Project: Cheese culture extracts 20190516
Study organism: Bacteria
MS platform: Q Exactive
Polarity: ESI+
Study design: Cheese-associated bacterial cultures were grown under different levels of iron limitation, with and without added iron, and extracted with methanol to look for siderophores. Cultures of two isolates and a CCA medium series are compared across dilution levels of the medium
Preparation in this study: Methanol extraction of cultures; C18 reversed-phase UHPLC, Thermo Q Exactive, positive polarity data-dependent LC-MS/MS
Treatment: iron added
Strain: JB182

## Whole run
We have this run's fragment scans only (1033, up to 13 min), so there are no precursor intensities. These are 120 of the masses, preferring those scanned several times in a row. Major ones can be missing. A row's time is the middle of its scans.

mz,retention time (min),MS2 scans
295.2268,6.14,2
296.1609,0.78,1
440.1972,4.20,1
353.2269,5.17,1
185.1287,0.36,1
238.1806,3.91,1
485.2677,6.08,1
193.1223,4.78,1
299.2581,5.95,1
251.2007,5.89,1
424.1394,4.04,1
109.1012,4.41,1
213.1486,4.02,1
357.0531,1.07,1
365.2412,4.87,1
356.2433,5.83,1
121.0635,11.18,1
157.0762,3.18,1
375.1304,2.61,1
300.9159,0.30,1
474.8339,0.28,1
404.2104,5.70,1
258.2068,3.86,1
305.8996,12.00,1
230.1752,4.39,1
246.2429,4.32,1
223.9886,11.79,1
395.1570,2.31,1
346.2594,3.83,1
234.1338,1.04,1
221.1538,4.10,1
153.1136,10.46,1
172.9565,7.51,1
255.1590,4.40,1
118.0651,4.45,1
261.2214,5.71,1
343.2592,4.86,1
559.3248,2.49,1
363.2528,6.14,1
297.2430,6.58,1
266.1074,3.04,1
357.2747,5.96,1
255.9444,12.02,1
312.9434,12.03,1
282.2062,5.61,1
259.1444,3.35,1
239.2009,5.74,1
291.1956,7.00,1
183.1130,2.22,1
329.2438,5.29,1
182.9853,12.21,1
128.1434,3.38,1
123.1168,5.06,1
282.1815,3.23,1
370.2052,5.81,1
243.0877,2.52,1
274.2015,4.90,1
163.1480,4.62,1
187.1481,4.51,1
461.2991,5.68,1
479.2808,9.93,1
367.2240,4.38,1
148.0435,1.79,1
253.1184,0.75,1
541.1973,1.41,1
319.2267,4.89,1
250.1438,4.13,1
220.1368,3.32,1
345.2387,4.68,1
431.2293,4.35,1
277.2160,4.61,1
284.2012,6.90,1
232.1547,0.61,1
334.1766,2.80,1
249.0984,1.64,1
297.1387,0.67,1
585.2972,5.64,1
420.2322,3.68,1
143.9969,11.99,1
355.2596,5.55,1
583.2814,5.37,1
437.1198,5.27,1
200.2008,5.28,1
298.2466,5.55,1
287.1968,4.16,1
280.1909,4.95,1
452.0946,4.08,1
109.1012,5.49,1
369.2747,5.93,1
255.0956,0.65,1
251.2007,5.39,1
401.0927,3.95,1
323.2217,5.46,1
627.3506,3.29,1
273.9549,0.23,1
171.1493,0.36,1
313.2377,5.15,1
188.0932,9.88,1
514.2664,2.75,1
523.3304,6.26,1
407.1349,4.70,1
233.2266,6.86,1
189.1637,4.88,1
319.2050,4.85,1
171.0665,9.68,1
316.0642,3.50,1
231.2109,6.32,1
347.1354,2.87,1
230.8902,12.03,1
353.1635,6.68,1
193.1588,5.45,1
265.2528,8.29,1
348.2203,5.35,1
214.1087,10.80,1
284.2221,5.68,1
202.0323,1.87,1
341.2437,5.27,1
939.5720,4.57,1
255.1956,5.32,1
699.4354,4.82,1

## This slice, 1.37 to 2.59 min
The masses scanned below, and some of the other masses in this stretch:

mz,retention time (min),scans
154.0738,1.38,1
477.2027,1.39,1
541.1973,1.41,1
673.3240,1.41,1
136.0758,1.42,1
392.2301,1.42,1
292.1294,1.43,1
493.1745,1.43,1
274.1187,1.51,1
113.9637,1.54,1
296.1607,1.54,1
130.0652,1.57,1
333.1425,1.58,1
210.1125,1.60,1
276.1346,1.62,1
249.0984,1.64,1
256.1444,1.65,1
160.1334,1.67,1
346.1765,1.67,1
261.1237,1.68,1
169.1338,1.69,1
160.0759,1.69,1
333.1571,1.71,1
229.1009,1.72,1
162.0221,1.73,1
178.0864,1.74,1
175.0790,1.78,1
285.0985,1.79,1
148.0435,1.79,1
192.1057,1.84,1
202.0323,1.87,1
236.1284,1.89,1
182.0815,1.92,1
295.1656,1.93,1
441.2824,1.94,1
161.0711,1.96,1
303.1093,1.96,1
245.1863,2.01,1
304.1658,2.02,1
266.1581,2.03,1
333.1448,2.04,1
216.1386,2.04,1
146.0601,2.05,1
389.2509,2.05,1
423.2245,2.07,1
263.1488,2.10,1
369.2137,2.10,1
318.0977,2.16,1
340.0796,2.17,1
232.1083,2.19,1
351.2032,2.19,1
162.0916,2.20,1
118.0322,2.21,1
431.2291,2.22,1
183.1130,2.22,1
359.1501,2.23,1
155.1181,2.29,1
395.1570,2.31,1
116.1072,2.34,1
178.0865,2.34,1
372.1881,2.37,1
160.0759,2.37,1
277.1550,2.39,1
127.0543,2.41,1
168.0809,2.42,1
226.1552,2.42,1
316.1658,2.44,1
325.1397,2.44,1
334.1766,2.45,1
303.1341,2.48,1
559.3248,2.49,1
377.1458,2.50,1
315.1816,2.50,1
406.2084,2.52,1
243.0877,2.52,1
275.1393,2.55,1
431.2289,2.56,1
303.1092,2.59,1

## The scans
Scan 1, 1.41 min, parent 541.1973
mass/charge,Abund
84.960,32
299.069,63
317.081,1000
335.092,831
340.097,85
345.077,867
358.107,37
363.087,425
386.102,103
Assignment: Ranked ion formulas (unconfirmed): C31H29N2O7+ 0.65. If right, neutral C31H28N2O7, [M+H]+. Assuming C31H29N2O7+: assigned ions: 386.102 C23H16NO5+, 363.087 C21H15O6+, 345.077 C21H13O5+, 340.097 C22H14NO3+, 335.092 C20H15O5+, 317.081 C20H13O4+. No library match.

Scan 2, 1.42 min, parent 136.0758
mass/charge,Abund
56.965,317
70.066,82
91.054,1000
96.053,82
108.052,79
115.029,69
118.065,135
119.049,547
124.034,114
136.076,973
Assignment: Ion formula C8H10NO+; adduct and structure open.
Peak assignments: 136.076 = C8H10NO+ precursor; 119.049 = C8H7O+ (loss of NH3); 118.065 = C8H8N+ (loss of H2O); 91.054 = C7H7+ (loss of CH3NO); 70.066 = C4H8N+ (loss of C4H2O)

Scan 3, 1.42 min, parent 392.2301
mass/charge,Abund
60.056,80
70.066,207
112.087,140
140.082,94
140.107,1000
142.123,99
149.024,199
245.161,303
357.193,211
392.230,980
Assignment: Losses from the precursor: H2O + NH3 to 357.193. Low-mass fragments fit 142.123 C8H16NO+, 140.107 C8H14NO+, 140.082 C6H10N3O+, 112.087 C5H10N3+, 70.066 C4H8N+. Possible markers: 70.066 (proline immonium). Ranked ion formulas (unconfirmed): C19H30N5O4+ 0.36. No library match.

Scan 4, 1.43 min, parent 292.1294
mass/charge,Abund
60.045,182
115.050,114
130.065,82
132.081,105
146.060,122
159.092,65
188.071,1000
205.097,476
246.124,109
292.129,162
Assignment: [M+H]+ of C14H17N3O4; probably NC(CO)C(=O)NC(Cc1c[nH]c2ccccc12)C(=O)O or a near isomer. Class: Carboxylic acids and derivatives.
Peak assignments: 292.129 = C14H18N3O4+ precursor; 246.124 = C13H16N3O2+ (loss of CH2O2); 205.097 = C11H13N2O2+ (loss of C3H5NO2); 188.071 = C11H10NO2+; 159.092 = C10H11N2+; 146.060 = C9H8NO+; 132.081 = C9H10N+; 130.065 = C9H8N+; 115.050 = C4H7N2O2+; 60.045 = C2H6NO+

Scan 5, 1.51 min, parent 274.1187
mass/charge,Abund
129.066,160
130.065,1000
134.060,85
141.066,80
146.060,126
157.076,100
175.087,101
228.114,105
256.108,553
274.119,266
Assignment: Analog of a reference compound (CC(C)CC1NC(=O)C2CC3(O)c4ccccc4NC3N2C1=O); mass difference -42.0470, -C3H6. 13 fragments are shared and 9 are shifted. That gives C14H15N3O3 ([M+H]+). Treat the relationship as a lead only.
Peak assignments: 274.119 = C14H16N3O3+ precursor; 256.108 = C14H14N3O2+ (loss of H2O); 228.114 = C13H14N3O+ (loss of CH2O2); 175.087 = C10H11N2O+ (loss of C4H5NO2); 157.076 = C10H9N2+; 146.060 = C9H8NO+; 141.066 = C6H9N2O2+; 134.060 = C8H8NO+; 130.065 = C9H8N+; 129.066 = C5H9N2O2+

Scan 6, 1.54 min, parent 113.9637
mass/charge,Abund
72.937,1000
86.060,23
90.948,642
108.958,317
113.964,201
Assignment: Probably not a sample metabolite as such: iron adduct ion, FeC2H4NO+.

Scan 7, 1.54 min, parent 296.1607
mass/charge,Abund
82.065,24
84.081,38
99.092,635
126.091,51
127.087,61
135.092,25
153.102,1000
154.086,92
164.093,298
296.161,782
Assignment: Best ion formula, uncertain: C14H22N3O4+.
Peak assignments: 296.161 = C14H22N3O4+ precursor; 154.086 = C8H12NO2+; 153.102 = C8H13N2O+; 127.087 = C6H11N2O+; 126.091 = C7H12NO+; 99.092 = C5H11N2+

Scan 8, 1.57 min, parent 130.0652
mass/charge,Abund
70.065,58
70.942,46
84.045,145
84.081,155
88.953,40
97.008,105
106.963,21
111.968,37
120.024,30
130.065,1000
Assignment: Best ion formula, uncertain: C9H8N+.

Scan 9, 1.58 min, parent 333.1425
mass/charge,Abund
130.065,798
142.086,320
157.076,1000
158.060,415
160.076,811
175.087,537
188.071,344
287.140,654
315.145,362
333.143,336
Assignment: Low-mass fragments fit 157.076 C10H9N2+, 142.086 C7H12NO2+, 130.065 C9H8N+. Possible markers: 130.065 (indole methylene). No confident formula. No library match.

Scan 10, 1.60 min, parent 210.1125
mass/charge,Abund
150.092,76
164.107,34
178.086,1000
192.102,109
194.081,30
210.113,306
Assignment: Likely formula C11H15NO3 ([M+H]+, ion C11H16NO3+).
Peak assignments: 210.113 = C11H16NO3+ precursor; 192.102 = C11H14NO2+ (loss of H2O); 178.086 = C10H12NO2+ (loss of CH4O); 150.092 = C9H12NO+ (loss of C2H4O2)

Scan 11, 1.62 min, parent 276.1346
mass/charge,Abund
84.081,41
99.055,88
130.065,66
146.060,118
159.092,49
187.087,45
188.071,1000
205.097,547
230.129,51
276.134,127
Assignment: [M+H]+ of C14H17N3O3; probably Alanyl-tryptophan, CC(N)C(=O)NC(Cc1c[nH]c2ccccc12)C(=O)O or a near isomer.
Peak assignments: 276.134 = C14H18N3O3+ precursor; 230.129 = C13H16N3O+ (loss of CH2O2); 205.097 = C11H13N2O2+ (loss of C3H5NO); 188.071 = C11H10NO2+ (loss of C3H8N2O); 187.087 = C11H11N2O+ (loss of C3H7NO2); 159.092 = C10H11N2+; 146.060 = C9H8NO+; 130.065 = C9H8N+; 99.055 = C4H7N2O+; 84.081 = C5H10N+

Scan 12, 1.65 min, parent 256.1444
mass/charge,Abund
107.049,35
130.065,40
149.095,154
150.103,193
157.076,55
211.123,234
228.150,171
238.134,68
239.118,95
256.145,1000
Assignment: Ion formula C15H18N3O+; adduct and structure open.
Peak assignments: 256.145 = C15H18N3O+ precursor; 239.118 = C15H15N2O+ (loss of NH3); 238.134 = C15H16N3+ (loss of H2O); 228.150 = C14H18N3+ (loss of CO); 211.123 = C14H15N2+ (loss of CH3NO); 157.076 = C10H9N2+ (loss of C5H9NO); 150.103 = C8H12N3+; 149.095 = C8H11N3+•; 130.065 = C9H8N+; 107.049 = C7H7O+

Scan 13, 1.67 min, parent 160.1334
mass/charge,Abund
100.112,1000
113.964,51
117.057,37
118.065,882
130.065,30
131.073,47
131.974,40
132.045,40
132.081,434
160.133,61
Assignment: Ion formula C8H18NO2+; adduct and structure open.

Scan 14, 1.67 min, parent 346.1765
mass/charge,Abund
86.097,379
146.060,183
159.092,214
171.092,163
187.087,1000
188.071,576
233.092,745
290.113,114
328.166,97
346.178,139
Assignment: Likely formula C18H23N3O4 ([M+H]+, ion C18H24N3O4+). Class: Carboxylic acids and derivatives.
Peak assignments: 346.178 = C18H24N3O4+ precursor; 328.166 = C18H22N3O3+ (loss of H2O); 290.113 = C14H16N3O4+ (loss of C4H8); 233.092 = C12H13N2O3+; 188.071 = C11H10NO2+; 187.087 = C11H11N2O+; 171.092 = C11H11N2+; 159.092 = C10H11N2+; 146.060 = C9H8NO+; 86.097 = C5H12N+

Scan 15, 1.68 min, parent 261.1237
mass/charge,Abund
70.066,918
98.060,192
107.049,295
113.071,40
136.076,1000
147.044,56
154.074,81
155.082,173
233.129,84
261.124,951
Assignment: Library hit: cyclo(tyrosyl-prolyl); C14H16N2O3; [M+H]+; C1CC2C(O)=NC(Cc3ccc(O)cc3)C(=O)N2C1. (Carboxylic acids and derivatives).
Peak assignments: 261.124 = C14H17N2O3+ precursor; 233.129 = C13H17N2O2+ (loss of CO); 155.082 = C7H11N2O2+ from *C1N=C(O)C2CCCN2C1=O; 147.044 = C9H7O2+; 136.076 = C8H10NO+ tyrosine immonium; 113.071 = C5H9N2O+; 107.049 = C7H7O+ hydroxybenzyl; 98.060 = C5H8NO+; 70.066 = C4H8N+ pyrrolinium (proline/pyrrolidine immonium)

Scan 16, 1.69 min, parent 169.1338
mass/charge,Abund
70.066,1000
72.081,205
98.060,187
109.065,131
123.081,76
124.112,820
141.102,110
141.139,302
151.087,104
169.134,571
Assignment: Ion formula C9H17N2O+; adduct and structure open.
Peak assignments: 169.134 = C9H17N2O+ precursor; 141.139 = C8H17N2+ (loss of CO); 141.102 = C7H13N2O+ (loss of C2H4); 124.112 = C8H14N+ (loss of CH3NO); 123.081 = C8H11O+ (loss of CH6N2); 109.065 = C7H9O+ (loss of C2H8N2); 98.060 = C5H8NO+ (loss of C4H9N); 72.081 = C4H10N+ (loss of C5H7NO); 70.066 = C4H8N+ (loss of C5H9NO)

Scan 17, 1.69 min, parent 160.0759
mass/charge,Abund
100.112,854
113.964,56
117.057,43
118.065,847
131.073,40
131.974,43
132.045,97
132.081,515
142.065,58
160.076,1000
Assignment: [M+H]+ of C10H9NO, probably Indole-3-acetaldehyde, O=CCc1c[nH]c2ccccc12.
Structure candidates for C10H9NO [M+H]+, most likely first: 71% Indole-3-acetaldehyde, O=CCc1c[nH]c2ccccc12; 29% not listed
Peak assignments: 160.076 = C10H10NO+ precursor; 142.065 = C10H8N+ (loss of H2O); 132.081 = C9H10N+ (loss of CO); 132.045 = C8H6NO+ (loss of C2H4); 118.065 = C8H8N+ (loss of C2H2O)

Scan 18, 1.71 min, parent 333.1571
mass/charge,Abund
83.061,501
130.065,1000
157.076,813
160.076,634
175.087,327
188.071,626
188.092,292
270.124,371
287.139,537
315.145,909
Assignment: Best ion formula, uncertain: C16H21N4O4+. A better scan would help confirm this.
Structure candidates for C16H20N4O4 [M+H]+, most likely first: 40% Glutaminyl-tryptophan, NC(=O)CCC(N)C(=O)NC(Cc1c[nH]c2ccccc12)C(=O)O; 60% not listed
Peak assignments: 315.145 = C16H19N4O3+ (loss of H2O); 270.124 = C15H16N3O2+ (loss of CH5NO2); 188.092 = C8H14NO4+; 188.071 = C11H10NO2+; 175.087 = C10H11N2O+; 160.076 = C10H10NO+; 157.076 = C10H9N2+; 130.065 = C9H8N+; 83.061 = C4H7N2+

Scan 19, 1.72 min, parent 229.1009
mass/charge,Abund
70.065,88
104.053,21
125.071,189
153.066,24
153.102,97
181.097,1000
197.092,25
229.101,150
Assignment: Tentatively cyclo(methionylpropyl), CSCCC1NC(=O)C2CCCN2C1=O or a related isomer (C10H16N2O2S, [M+H]+).
Peak assignments: 229.101 = C10H17N2O2S+ precursor; 181.097 = C9H13N2O2+ (loss of CH4S); 153.102 = C8H13N2O+ (loss of C2H4OS); 125.071 = C6H9N2O+; 70.065 = C4H8N+

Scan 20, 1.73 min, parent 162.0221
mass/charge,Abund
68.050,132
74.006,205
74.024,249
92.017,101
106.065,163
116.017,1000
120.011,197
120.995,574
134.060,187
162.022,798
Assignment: Ion formula C5H8NO3S+; adduct and structure open. Class: Carboxylic acids and derivatives.
Peak assignments: 162.022 = C5H8NO3S+ precursor; 120.995 = C3H5O3S+ (loss of C2H3N); 120.011 = C3H6NO2S+ (loss of C2H2O); 116.017 = C4H6NOS+ (loss of CH2O2); 92.017 = C2H6NOS+ (loss of C3H2O2); 74.024 = C2H4NO2+ (loss of C3H4OS); 74.006 = C2H4NS+ (loss of C3H4O3); 68.050 = C4H6N+ (loss of CH2O3S)

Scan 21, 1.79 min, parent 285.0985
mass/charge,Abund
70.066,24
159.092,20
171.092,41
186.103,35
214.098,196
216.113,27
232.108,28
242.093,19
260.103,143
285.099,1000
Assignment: Best ion formula, uncertain: C14H13N4O3+. This ion alone may not settle the call.
Peak assignments: 285.099 = C14H13N4O3+ precursor; 242.093 = C13H12N3O2+ (loss of HNCO); 214.098 = C12H12N3O+ (loss of C2HNO2); 186.103 = C11H12N3+ (loss of C3HNO3); 171.092 = C11H11N2+; 159.092 = C10H11N2+; 70.066 = C4H8N+

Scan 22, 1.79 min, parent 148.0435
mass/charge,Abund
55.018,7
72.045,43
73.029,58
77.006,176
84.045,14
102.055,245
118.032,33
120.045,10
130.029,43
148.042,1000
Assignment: Losses from the precursor: CH2O to 118.032. Low-mass fragments fit 102.055 C4H8NO2+, 84.045 C4H6NO+, 73.029 C3H5O2+, 72.045 C3H6NO+. No confident formula. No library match.

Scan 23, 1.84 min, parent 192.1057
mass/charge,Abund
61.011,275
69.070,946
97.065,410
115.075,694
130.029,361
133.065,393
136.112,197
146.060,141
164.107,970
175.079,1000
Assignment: Losses from the precursor: NH3 to 175.079. Low-mass fragments fit 115.075 C6H11O2+, 69.070 C5H9+. No confident formula. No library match.

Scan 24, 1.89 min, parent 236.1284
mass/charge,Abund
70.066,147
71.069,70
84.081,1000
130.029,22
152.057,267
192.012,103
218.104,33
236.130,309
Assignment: Likely formula C13H17NO3 ([M+H]+, ion C13H18NO3+).
Peak assignments: 236.130 = C13H18NO3+ precursor; 84.081 = C5H10N+; 70.066 = C4H8N+

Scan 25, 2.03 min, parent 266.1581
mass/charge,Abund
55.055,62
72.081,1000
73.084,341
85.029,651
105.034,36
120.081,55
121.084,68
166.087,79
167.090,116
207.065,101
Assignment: Tentatively Valylphenylalanine, CC(C)C(N)C(=O)NC(Cc1ccccc1)C(=O)O or a related isomer (C14H20N2O3, [M+H]+). Class: Carboxylic acids and derivatives. The selected precursor is its M+1 isotope peak.

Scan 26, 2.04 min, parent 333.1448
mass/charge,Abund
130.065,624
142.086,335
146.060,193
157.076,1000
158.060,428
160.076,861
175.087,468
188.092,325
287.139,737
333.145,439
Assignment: Likely formula C17H20N2O5 ([M+H]+, ion C17H21N2O5+).
Structure candidates for C17H20N2O5 [M+H]+, most likely first: 12% CC(C)CC1(C(=O)O)NC(C(=O)O)CC12C(=O)Nc1ccccc12 (in silico); 88% not listed
Peak assignments: 333.145 = C17H21N2O5+ precursor; 287.139 = C16H19N2O3+ (loss of CH2O2); 188.092 = C8H14NO4+; 175.087 = C10H11N2O+; 160.076 = C10H10NO+; 158.060 = C10H8NO+; 157.076 = C10H9N2+; 146.060 = C9H8NO+; 142.086 = C7H12NO2+; 130.065 = C9H8N+

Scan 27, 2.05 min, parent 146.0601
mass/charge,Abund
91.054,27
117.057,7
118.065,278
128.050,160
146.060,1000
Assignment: Ion formula C9H8NO+; adduct and structure open.
Peak assignments: 146.060 = C9H8NO+ precursor; 128.050 = C9H6N+ (loss of H2O); 118.065 = C8H8N+ (loss of CO); 91.054 = C7H7+ (loss of C2HNO)

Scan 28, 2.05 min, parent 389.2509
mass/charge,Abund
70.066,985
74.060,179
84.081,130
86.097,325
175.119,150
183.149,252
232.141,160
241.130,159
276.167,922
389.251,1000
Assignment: Tentatively threonylisoleucylarginine, CCC(C)C(NC(=O)C(N)C(C)O)C(=O)NC(CCCN=C(N)N)C(=O)O or a related isomer (C16H32N6O5, [M+H]+).
Peak assignments: 389.251 = C16H33N6O5+ precursor; 276.167 = C10H22N5O4+; 241.130 = C10H17N4O3+; 232.141 = C8H18N5O3+; 183.149 = C10H19N2O+; 175.119 = C6H15N4O2+; 86.097 = C5H12N+; 84.081 = C5H10N+; 74.060 = C3H8NO+; 70.066 = C4H8N+

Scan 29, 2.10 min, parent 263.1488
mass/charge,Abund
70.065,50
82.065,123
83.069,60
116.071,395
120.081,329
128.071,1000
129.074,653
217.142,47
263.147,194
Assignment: Low-mass fragments fit 128.071 C6H10NO2+, 120.081 C8H10N+, 116.071 C5H10NO2+, 82.065 C5H8N+. Possible markers: 120.081 (phenylalanine immonium). No confident formula. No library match.

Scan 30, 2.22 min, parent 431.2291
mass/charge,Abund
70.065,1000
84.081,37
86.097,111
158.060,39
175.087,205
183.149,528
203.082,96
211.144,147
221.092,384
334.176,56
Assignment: Likely formula C22H30N4O5 ([M+H]+, ion C22H31N4O5+). Class: Carboxylic acids and derivatives.
Peak assignments: 334.176 = C17H24N3O4+ (loss of C5H7NO); 221.092 = C11H13N2O3+; 211.144 = C11H19N2O2+; 203.082 = C11H11N2O2+; 183.149 = C10H19N2O+; 175.087 = C10H11N2O+; 86.097 = C5H12N+; 70.065 = C4H8N+

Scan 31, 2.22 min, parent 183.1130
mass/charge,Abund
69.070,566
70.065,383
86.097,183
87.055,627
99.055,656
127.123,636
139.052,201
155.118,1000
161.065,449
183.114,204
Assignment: Best ion formula, uncertain: C9H15N2O2+.
Structure candidates for C9H14N2O2 [M+H]+, most likely first: 8% Cyclo-(dehydroAla-Ile), C=C1NC(=O)C(C(C)CC)NC1=O; 5% Cyclo(dehydroala-Leu), C=C1NC(=O)C(CC(C)C)NC1=O; 87% not listed
Peak assignments: 183.114 = C9H15N2O2+ precursor; 155.118 = C8H15N2O+ (loss of CO); 127.123 = C7H15N2+ (loss of C2O2); 99.055 = C4H7N2O+ (loss of C5H8O); 87.055 = C3H7N2O+ (loss of C6H8O); 86.097 = C5H12N+ (loss of C4H3NO2); 70.065 = C4H8N+; 69.070 = C5H9+

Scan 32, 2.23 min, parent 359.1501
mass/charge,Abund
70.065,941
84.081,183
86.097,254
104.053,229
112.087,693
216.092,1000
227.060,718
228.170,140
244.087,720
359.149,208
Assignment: Low-mass fragments fit 112.087 C5H10N3+, 86.097 C5H12N+, 84.081 C5H10N+, 70.065 C4H8N+. Possible markers: 86.097 (leucine or isoleucine immonium), 84.081 (lysine or pipecolate immonium), 70.065 (proline immonium). No confident formula. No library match.

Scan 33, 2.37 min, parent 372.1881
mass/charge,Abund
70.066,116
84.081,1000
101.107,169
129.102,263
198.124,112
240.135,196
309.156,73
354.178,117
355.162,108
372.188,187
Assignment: Ion formula C15H26N5O6+; adduct and structure open.
Peak assignments: 372.188 = C15H26N5O6+ precursor; 355.162 = C15H23N4O6+ (loss of NH3); 354.178 = C15H24N5O5+ (loss of H2O); 309.156 = C14H21N4O4+ (loss of CH5NO2); 240.135 = C11H18N3O3+; 198.124 = C9H16N3O2+; 129.102 = C6H13N2O+; 101.107 = C5H13N2+; 84.081 = C5H10N+; 70.066 = C4H8N+

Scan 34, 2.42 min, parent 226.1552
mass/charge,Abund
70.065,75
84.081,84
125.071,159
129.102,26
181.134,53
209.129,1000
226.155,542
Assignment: Ion formula C11H20N3O2+; adduct and structure open. Class: Carboxylic acids and derivatives.
Peak assignments: 226.155 = C11H20N3O2+ precursor; 209.129 = C11H17N2O2+ (loss of NH3); 181.134 = C10H17N2O+ (loss of CH3NO); 125.071 = C6H9N2O+; 84.081 = C5H10N+; 70.065 = C4H8N+

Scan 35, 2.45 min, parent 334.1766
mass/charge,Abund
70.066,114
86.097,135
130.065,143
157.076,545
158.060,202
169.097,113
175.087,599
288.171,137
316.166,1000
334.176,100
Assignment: Likely formula C17H23N3O4 ([M+H]+, ion C17H24N3O4+). Class: Carboxylic acids and derivatives.
Structure candidates for C17H23N3O4 [M+H]+, most likely first: 9% CC(C)CC(NC(=O)C(N)CC1C(=O)Nc2ccccc21)C(=O)O; 6% CCC(C)C(NC(=O)C1CC2(O)c3ccccc3NC2N1)C(=O)O (in silico); 3% CC(C)CC(NC(=O)C1CC2(O)c3ccccc3NC2N1)C(=O)O (in silico); 82% not listed
Peak assignments: 334.176 = C17H24N3O4+ precursor; 316.166 = C17H22N3O3+ (loss of H2O); 288.171 = C16H22N3O2+ (loss of CH2O2); 175.087 = C10H11N2O+; 169.097 = C8H13N2O2+; 158.060 = C10H8NO+; 157.076 = C10H9N2+; 130.065 = C9H8N+; 86.097 = C5H12N+; 70.066 = C4H8N+

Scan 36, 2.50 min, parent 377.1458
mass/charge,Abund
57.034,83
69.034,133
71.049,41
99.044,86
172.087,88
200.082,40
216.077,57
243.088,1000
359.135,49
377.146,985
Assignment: Neutral formula C17H20N4O6 ([M+H]+); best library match Riboflavin, SMILES Cc1cc2nc3c(O)nc(=O)nc-3n(CC(O)C(O)C(O)CO)c2cc1C. Compound class: Pteridines and derivatives.
Peak assignments: 377.146 = C17H21N4O6+ precursor; 359.135 = C17H19N4O5+ (loss of H2O); 243.088 = C12H11N4O2+ from *n1c2nc(=O)nc(O)c-2nc2cc(C)c(C)cc21; 216.077 = C11H10N3O2+; 200.082 = C11H10N3O+; 172.087 = C10H10N3+; 99.044 = C5H7O2+; 71.049 = C4H7O+; 69.034 = C4H5O+; 57.034 = C3H5O+

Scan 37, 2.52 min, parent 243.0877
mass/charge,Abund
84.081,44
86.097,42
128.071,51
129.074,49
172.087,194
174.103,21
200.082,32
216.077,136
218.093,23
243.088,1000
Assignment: [M+H]+ of C12H10N4O2, probably lumichrome, Cc1cc2nc3[nH]c(=O)[nH]c(=O)c3nc2cc1C.
Structure candidates for C12H10N4O2 [M+H]+, most likely first: 90% lumichrome, Cc1cc2nc3[nH]c(=O)[nH]c(=O)c3nc2cc1C; 10% not listed
Peak assignments: 243.088 = C12H11N4O2+ precursor; 216.077 = C11H10N3O2+ (loss of HCN); 200.082 = C11H10N3O+ (loss of HNCO); 172.087 = C10H10N3+ (loss of C2HNO2)

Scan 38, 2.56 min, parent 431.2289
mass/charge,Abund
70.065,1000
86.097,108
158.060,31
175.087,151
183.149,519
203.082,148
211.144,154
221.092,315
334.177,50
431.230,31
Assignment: Likely formula C22H30N4O5 ([M+H]+, ion C22H31N4O5+). Class: Carboxylic acids and derivatives.
Peak assignments: 431.230 = C22H31N4O5+ precursor; 334.177 = C17H24N3O4+ (loss of C5H7NO); 221.092 = C11H13N2O3+; 211.144 = C11H19N2O2+; 203.082 = C11H11N2O2+; 183.149 = C10H19N2O+; 175.087 = C10H11N2O+; 86.097 = C5H12N+; 70.065 = C4H8N+

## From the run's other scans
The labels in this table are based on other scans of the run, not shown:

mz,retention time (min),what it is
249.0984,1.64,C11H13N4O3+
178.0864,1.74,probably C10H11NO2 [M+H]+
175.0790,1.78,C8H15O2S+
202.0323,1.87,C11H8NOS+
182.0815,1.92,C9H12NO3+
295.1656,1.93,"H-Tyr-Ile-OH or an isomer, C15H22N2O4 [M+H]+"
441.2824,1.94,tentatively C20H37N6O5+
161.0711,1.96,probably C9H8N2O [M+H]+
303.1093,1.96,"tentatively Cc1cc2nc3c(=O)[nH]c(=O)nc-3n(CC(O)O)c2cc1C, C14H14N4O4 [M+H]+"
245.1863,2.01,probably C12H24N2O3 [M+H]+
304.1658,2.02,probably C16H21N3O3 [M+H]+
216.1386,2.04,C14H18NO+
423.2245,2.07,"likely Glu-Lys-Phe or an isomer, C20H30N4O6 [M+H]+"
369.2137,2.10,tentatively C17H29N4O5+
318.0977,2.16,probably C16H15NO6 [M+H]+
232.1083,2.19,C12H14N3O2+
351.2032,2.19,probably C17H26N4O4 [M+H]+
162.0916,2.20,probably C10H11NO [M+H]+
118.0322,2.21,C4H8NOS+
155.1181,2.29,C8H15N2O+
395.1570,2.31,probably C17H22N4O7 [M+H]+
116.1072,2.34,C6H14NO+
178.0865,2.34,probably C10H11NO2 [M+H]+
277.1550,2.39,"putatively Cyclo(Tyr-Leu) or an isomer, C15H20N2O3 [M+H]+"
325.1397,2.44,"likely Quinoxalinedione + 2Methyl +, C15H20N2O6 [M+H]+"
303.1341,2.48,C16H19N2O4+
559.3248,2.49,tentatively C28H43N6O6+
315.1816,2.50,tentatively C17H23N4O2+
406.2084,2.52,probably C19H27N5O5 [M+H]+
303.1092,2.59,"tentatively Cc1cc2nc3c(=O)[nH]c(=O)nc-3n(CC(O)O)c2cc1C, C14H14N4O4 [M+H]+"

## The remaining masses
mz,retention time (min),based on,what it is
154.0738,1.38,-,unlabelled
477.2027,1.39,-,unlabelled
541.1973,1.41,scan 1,unlabelled
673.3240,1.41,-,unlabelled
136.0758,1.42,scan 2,C8H10NO+
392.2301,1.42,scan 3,unlabelled
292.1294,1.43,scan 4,"likely NC(CO)C(=O)NC(Cc1c[nH]c2ccccc12)C(=O)O or an isomer, C14H17N3O4 [M+H]+"
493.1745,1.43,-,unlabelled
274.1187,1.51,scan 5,probably C14H15N3O3 [M+H]+
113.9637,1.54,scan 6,probably an iron adduct ion
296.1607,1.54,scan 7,tentatively C14H22N3O4+
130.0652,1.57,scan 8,tentatively C9H8N+
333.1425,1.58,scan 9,unlabelled
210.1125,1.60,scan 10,probably C11H15NO3 [M+H]+
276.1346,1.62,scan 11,"likely Alanyl-tryptophan or an isomer, C14H17N3O3 [M+H]+"
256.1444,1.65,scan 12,C15H18N3O+
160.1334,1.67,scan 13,probably C8H18NO2+
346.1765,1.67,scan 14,probably C18H23N3O4 [M+H]+
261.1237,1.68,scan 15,"putatively cyclo(tyrosyl-prolyl), C14H16N2O3 [M+H]+"
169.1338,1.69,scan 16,C9H17N2O+
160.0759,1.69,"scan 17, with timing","likely Indole-3-acetaldehyde, C10H9NO [M+H]+, though it may just be [M+H-H2O]+ of the molecule that gives 178.0864 (C10H11NO2)"
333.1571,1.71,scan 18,tentatively C16H21N4O4+
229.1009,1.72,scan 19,"tentatively cyclo(methionylpropyl) or an isomer, C10H16N2O2S [M+H]+"
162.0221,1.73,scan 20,C5H8NO3S+
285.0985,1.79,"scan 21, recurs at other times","tentatively C14H13N4O3+ (perhaps background, or a peak's tail)"
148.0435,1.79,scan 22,unlabelled
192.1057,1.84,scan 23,unlabelled
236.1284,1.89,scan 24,probably C13H17NO3 [M+H]+
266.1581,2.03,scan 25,perhaps an isotope peak of C14H21N2O3+
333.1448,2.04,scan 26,probably C17H20N2O5 [M+H]+
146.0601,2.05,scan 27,C9H8NO+
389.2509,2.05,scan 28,"tentatively threonylisoleucylarginine or an isomer, C16H32N6O5 [M+H]+"
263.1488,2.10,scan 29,unlabelled
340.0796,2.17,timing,probably [M+Na]+ of the molecule that gives 318.0977 (C16H15NO6)
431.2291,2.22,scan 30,probably C22H30N4O5 [M+H]+
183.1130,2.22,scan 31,tentatively C9H15N2O2+
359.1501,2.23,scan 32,unlabelled
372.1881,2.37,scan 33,C15H26N5O6+
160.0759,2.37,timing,probably [M+H-H2O]+ of the molecule that gives 178.0865 (C10H11NO2)
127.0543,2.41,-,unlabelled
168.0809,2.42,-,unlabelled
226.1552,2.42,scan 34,C11H20N3O2+
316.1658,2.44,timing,probably [M+H-H2O]+ of the molecule that gives 334.1766 (C17H23N3O4)
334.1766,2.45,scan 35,probably C17H23N3O4 [M+H]+
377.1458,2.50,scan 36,"putatively Riboflavin, C17H20N4O6 [M+H]+"
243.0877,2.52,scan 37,"likely lumichrome, C12H10N4O2 [M+H]+"
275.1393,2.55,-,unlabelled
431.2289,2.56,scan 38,probably C22H30N4O5 [M+H]+

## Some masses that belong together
- At 2.16 min, 2 masses probably come from one molecule, C16H15NO6: 318.0977 [M+H]+ and 340.0796 [M+Na]+.
- At 2.34 min, 2 masses probably come from one molecule, C10H11NO2: 178.0865 [M+H]+ and 160.0759 [M+H-H2O]+.
- At 2.45 min, 2 masses probably come from one molecule, C17H23N3O4: 334.1766 [M+H]+ and 316.1658 [M+H-H2O]+.